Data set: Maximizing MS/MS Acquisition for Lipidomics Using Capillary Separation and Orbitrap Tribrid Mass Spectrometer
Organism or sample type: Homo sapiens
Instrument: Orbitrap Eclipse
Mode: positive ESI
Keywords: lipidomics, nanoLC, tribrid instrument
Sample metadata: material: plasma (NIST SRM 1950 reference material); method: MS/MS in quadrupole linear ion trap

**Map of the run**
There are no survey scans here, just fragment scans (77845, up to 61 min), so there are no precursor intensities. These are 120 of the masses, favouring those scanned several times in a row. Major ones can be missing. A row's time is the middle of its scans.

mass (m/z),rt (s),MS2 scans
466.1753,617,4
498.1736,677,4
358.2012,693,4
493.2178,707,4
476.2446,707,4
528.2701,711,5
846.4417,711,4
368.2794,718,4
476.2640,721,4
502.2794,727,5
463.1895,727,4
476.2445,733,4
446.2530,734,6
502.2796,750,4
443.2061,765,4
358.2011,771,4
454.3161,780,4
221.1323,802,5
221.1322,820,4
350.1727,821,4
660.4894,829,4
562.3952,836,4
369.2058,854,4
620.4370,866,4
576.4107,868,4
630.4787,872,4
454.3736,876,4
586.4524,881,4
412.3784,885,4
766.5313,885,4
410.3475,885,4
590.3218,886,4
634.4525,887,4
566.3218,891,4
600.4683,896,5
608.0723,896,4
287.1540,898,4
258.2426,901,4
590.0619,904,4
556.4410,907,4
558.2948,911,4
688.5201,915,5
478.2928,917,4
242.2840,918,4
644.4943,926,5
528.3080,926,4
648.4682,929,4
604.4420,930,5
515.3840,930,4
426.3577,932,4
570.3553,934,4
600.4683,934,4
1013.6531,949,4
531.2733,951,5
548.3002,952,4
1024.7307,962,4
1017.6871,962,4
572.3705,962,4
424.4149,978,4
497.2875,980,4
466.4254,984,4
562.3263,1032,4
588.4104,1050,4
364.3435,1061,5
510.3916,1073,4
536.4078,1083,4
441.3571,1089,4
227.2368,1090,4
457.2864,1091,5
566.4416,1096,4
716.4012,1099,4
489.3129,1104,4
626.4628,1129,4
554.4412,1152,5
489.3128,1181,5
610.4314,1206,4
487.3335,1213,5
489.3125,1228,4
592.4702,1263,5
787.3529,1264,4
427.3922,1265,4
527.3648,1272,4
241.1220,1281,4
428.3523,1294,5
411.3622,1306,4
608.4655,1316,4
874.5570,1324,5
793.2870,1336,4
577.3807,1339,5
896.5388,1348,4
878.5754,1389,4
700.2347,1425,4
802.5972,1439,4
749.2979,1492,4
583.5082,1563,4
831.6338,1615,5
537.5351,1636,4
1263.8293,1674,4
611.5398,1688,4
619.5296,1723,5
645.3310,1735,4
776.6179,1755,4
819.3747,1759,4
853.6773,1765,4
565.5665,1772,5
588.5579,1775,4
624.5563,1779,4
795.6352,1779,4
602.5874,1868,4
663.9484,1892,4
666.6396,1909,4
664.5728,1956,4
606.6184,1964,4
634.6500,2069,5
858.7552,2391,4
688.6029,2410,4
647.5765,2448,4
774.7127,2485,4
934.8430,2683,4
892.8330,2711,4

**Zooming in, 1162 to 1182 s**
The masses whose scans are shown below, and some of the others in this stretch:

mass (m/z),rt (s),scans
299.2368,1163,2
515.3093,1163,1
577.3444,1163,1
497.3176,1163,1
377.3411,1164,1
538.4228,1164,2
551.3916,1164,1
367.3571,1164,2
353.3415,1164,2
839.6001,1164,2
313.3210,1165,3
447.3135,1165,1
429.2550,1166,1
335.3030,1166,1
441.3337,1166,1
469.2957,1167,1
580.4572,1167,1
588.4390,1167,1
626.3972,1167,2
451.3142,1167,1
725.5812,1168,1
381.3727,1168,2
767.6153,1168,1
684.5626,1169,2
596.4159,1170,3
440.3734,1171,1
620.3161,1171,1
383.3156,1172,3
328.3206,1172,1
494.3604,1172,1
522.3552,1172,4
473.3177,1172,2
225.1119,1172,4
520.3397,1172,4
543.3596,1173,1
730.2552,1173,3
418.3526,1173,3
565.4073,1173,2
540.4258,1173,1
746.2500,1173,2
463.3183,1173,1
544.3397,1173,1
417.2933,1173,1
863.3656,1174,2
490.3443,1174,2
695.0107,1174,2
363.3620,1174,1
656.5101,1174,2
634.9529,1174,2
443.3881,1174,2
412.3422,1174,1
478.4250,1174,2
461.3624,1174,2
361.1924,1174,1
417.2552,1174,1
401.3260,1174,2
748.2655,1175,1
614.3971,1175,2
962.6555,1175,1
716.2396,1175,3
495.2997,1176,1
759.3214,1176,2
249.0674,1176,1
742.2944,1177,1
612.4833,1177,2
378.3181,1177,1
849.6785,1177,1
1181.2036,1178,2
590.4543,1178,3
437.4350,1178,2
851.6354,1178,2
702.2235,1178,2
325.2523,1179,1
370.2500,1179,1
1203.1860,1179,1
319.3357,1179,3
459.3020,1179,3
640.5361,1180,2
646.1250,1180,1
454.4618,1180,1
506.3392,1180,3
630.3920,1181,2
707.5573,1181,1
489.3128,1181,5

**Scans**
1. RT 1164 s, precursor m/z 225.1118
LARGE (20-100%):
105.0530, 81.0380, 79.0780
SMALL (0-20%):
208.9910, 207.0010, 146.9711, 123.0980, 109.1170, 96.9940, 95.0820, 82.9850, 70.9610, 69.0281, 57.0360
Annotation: The ion is C12H17O4+. This scan alone may not settle the call.

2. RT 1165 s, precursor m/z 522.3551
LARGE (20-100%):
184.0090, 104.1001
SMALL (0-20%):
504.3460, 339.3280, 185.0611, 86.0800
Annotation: Tentative composition C26H53NO7P+. This scan alone may not settle the call.

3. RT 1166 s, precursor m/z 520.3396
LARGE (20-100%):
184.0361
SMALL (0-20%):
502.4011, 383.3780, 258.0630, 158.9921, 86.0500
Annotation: Tentative composition C26H51NO7P+.
Peak assignments: 184.0361 = C4H11NO5P+

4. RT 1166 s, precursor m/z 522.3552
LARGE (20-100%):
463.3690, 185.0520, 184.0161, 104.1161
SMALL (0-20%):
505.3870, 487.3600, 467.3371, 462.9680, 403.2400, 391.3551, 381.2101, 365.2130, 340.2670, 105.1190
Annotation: Tentative composition C26H53NO7P+. This scan alone may not settle the call. Some main peaks are unassigned, so the spectrum may be mixed.

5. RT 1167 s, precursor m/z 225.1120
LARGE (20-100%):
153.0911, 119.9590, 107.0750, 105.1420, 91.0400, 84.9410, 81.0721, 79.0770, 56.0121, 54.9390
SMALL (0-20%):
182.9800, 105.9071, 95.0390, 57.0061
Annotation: The ion is C12H17O4+. This scan alone may not settle the call. Some main peaks are unassigned, so the spectrum may be mixed.

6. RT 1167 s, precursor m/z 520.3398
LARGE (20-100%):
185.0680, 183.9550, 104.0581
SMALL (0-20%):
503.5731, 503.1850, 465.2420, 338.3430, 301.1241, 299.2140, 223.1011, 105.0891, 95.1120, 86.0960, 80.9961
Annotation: Tentative composition C26H51NO7P+.

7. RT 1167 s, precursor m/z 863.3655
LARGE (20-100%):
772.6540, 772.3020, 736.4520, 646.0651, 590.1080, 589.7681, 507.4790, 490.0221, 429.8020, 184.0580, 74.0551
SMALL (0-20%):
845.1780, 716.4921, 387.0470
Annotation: Precursor loses C3H9NO2 to 772.3020. Formula: undetermined. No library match.

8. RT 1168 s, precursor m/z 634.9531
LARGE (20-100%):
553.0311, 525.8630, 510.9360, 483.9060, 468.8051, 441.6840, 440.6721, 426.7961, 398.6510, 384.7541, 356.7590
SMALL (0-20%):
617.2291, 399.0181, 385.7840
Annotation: Likely inorganic or metal-containing ion.

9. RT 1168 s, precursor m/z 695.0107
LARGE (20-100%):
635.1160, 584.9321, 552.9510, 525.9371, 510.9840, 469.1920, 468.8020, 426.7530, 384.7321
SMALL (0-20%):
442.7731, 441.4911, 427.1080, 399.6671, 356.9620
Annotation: Likely inorganic or metal-containing ion.

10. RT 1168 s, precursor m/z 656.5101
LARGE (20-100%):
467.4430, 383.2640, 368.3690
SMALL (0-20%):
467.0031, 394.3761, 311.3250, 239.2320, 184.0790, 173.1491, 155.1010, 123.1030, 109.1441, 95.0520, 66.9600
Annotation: The ion is C37H70NO8+. This scan alone may not settle the call.
Peak assignments: 467.4430 = C30H59O3+; 383.2640 = C18H39O8+

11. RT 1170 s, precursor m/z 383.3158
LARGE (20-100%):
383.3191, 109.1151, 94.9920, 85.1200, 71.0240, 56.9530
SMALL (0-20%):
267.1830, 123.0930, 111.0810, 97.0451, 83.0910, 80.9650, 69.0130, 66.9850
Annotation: Formula: undetermined. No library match.

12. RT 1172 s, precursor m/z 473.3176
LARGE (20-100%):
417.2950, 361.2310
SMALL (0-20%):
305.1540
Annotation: Tentative composition C29H46O3P+. This scan alone may not settle the call.

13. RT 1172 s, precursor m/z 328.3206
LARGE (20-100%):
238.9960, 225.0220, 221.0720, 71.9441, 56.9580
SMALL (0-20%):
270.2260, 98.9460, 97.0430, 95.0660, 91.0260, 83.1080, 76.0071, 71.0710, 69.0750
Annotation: Tentative composition C20H42NO2+. Some main peaks are unassigned, so the spectrum may be mixed.

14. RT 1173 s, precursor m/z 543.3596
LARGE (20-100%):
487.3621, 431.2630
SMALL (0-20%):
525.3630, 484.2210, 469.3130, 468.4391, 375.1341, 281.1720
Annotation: Tentative composition C33H52O4P+. This scan alone may not settle the call. Some main peaks are unassigned, so the spectrum may be mixed.

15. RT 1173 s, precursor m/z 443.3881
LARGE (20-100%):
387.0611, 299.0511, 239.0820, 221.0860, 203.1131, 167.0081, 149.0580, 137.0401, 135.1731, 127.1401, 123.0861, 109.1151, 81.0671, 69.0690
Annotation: Tentative composition C30H51O2+. Some main peaks are unassigned, so the spectrum may be mixed.

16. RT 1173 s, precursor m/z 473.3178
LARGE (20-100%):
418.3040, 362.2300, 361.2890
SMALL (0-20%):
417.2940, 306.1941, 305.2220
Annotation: Tentative composition C29H46O3P+. This scan alone may not settle the call. Some main peaks are unassigned, so the spectrum may be mixed.

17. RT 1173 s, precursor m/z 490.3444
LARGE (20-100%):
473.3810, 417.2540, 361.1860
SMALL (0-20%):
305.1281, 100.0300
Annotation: Tentative composition C29H49NO3P+. This scan alone may not settle the call.

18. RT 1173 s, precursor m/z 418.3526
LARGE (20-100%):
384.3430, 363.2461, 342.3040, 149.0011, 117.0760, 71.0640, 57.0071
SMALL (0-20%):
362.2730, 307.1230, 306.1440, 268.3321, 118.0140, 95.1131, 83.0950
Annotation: The ion is C23H48NO5+. This scan alone may not settle the call. Some main peaks are unassigned, so the spectrum may be mixed.

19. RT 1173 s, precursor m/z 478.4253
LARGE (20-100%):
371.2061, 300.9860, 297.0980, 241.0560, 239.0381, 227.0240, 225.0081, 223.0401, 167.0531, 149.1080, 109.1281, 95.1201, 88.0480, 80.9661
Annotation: Tentative composition C30H56NO3+. Some main peaks are unassigned, so the spectrum may be mixed.

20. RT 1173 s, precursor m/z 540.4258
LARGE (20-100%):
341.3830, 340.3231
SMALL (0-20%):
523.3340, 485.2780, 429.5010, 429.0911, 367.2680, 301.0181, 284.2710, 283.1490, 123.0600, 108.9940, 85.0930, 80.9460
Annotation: Tentative composition C31H58NO6+.

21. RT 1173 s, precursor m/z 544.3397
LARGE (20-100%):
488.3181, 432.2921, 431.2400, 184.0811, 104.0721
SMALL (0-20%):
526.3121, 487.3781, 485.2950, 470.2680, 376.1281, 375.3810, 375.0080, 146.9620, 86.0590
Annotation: Tentative composition C28H51NO7P+.

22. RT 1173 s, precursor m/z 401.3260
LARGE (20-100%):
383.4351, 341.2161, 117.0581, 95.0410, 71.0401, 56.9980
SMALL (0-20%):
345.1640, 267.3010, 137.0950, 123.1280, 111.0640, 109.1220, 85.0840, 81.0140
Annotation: The ion is C23H45O5+. This scan alone may not settle the call. Some main peaks are unassigned, so the spectrum may be mixed.

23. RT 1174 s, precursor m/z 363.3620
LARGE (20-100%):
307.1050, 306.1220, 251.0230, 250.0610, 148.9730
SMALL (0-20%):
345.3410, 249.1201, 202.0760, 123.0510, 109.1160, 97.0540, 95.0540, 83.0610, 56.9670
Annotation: Tentative composition C25H47O+. Another ion of the same compound would help confirm this. Some main peaks are unassigned, so the spectrum may be mixed.

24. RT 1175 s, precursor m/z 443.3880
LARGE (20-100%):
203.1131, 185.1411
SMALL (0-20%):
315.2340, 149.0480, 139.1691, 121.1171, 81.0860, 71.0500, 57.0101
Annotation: Tentative composition C30H51O2+. This scan alone may not settle the call. Some main peaks are unassigned, so the spectrum may be mixed.

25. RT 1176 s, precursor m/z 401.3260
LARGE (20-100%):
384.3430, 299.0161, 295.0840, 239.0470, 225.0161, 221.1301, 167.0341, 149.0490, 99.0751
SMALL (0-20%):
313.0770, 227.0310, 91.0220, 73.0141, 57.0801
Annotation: The ion is C23H45O5+. This scan alone may not settle the call. Some main peaks are unassigned, so the spectrum may be mixed.

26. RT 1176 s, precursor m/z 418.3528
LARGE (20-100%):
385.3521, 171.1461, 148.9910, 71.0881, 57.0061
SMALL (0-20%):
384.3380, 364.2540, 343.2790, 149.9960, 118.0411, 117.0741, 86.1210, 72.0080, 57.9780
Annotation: Tentative composition C23H48NO5+. This scan alone may not settle the call. Some main peaks are unassigned, so the spectrum may be mixed.

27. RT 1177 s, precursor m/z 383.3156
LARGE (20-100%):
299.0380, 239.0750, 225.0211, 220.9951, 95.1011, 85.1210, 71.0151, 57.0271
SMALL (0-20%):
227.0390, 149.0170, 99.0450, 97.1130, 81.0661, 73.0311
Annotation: The ion is C23H43O4+. This scan alone may not settle the call. Some main peaks are unassigned, so the spectrum may be mixed.

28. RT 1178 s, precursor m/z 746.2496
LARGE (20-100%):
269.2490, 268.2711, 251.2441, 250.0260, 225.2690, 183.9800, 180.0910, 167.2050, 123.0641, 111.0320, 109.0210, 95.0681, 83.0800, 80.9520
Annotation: Formula: undetermined. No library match.

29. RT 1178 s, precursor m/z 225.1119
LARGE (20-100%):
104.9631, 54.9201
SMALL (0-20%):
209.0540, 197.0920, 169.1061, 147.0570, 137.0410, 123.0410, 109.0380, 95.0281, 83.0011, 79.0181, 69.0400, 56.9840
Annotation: The ion is C12H17O4+. This scan alone may not settle the call.

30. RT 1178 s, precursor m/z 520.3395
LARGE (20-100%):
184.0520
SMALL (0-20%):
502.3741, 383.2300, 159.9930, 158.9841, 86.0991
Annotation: Tentative composition C26H51NO7P+.

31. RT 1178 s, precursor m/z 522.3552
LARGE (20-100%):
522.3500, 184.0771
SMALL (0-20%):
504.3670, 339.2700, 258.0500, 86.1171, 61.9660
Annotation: Tentative composition C26H53NO7P+.

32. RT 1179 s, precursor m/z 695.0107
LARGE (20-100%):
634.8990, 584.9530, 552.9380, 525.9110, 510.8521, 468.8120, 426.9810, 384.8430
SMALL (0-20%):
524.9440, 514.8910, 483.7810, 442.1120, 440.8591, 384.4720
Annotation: Likely inorganic or metal-containing ion.

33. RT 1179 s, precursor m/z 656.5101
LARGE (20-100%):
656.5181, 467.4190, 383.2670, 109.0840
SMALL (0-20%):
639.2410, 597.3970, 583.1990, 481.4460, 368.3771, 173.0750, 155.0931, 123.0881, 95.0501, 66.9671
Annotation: The ion is C37H70NO8+. This scan alone may not settle the call.

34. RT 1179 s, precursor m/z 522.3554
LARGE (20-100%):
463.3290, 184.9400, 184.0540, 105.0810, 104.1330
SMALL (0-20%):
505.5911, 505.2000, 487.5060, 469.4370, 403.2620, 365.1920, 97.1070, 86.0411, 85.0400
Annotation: Tentative composition C26H53NO7P+. This scan alone may not settle the call. Some main peaks are unassigned, so the spectrum may be mixed.

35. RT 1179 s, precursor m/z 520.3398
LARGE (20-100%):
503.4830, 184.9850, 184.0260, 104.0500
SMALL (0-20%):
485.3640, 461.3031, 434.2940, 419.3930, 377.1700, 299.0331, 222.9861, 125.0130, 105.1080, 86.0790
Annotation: Tentative composition C26H51NO7P+. This scan alone may not settle the call. Some main peaks are unassigned, so the spectrum may be mixed.

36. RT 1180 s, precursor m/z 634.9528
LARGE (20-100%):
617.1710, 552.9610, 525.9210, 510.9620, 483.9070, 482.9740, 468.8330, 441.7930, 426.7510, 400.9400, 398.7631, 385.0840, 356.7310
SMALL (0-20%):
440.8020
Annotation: Likely inorganic or metal-containing ion.

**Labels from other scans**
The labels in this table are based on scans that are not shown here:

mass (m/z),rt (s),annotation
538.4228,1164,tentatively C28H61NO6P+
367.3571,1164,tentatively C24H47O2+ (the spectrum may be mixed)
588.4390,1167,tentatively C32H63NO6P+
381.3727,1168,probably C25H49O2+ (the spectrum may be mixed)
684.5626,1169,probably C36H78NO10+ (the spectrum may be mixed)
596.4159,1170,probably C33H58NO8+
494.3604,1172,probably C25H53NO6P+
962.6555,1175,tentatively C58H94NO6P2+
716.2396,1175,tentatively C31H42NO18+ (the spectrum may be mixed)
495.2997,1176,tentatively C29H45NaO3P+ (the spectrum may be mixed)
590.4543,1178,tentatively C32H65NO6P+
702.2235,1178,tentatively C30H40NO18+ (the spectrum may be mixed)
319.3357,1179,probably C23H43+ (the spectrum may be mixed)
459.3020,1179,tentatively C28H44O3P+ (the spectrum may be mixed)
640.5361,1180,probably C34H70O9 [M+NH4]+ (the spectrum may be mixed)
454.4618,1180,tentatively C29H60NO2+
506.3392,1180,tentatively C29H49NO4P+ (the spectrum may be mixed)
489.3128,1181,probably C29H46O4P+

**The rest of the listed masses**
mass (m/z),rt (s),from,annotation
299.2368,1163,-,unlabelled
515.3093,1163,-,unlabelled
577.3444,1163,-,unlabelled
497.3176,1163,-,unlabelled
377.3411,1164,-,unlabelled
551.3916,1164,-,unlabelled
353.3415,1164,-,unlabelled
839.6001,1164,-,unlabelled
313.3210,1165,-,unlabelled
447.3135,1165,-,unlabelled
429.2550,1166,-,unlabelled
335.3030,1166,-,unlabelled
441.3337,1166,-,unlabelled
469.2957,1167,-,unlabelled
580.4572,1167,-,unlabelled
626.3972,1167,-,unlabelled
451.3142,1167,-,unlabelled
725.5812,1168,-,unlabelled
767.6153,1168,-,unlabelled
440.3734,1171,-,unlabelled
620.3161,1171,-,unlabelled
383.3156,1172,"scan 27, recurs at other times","probably C23H43O4+ (the spectrum may be mixed) (perhaps background, or a peak's tail)"
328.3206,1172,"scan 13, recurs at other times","tentatively C20H42NO2+ (the spectrum may be mixed) (perhaps background, or a peak's tail)"
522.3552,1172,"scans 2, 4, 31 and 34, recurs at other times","tentatively C26H53NO7P+ (perhaps background, or a peak's tail)"
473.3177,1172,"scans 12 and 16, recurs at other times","tentatively C29H46O3P+ (perhaps background, or a peak's tail)"
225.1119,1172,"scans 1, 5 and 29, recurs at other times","probably C12H17O4+ (perhaps background, or a peak's tail)"
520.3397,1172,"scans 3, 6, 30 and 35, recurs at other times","tentatively C26H51NO7P+ (perhaps background, or a peak's tail)"
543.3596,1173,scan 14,tentatively C33H52O4P+ (the spectrum may be mixed)
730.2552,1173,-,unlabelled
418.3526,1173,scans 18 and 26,probably C23H48NO5+ (the spectrum may be mixed)
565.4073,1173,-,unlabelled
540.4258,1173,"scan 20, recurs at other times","tentatively C31H58NO6+ (perhaps background, or a peak's tail)"
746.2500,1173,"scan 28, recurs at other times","unlabelled (perhaps background, or a peak's tail)"
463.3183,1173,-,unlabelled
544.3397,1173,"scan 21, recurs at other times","tentatively C28H51NO7P+ (perhaps background, or a peak's tail)"
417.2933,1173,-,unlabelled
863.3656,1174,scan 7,unlabelled
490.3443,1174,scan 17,tentatively C29H49NO3P+
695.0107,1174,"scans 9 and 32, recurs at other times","probably an inorganic or metal-containing ion (perhaps background, or a peak's tail)"
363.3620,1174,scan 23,tentatively C25H47O+ (the spectrum may be mixed)
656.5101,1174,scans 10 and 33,probably C37H70NO8+
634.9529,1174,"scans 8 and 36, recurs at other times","probably an inorganic or metal-containing ion (perhaps background, or a peak's tail)"
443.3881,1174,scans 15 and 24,tentatively C30H51O2+ (the spectrum may be mixed)
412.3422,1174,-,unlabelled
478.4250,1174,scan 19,tentatively C30H56NO3+ (the spectrum may be mixed)
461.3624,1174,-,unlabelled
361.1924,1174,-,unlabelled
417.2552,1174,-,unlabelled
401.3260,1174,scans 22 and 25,probably C23H45O5+ (the spectrum may be mixed)
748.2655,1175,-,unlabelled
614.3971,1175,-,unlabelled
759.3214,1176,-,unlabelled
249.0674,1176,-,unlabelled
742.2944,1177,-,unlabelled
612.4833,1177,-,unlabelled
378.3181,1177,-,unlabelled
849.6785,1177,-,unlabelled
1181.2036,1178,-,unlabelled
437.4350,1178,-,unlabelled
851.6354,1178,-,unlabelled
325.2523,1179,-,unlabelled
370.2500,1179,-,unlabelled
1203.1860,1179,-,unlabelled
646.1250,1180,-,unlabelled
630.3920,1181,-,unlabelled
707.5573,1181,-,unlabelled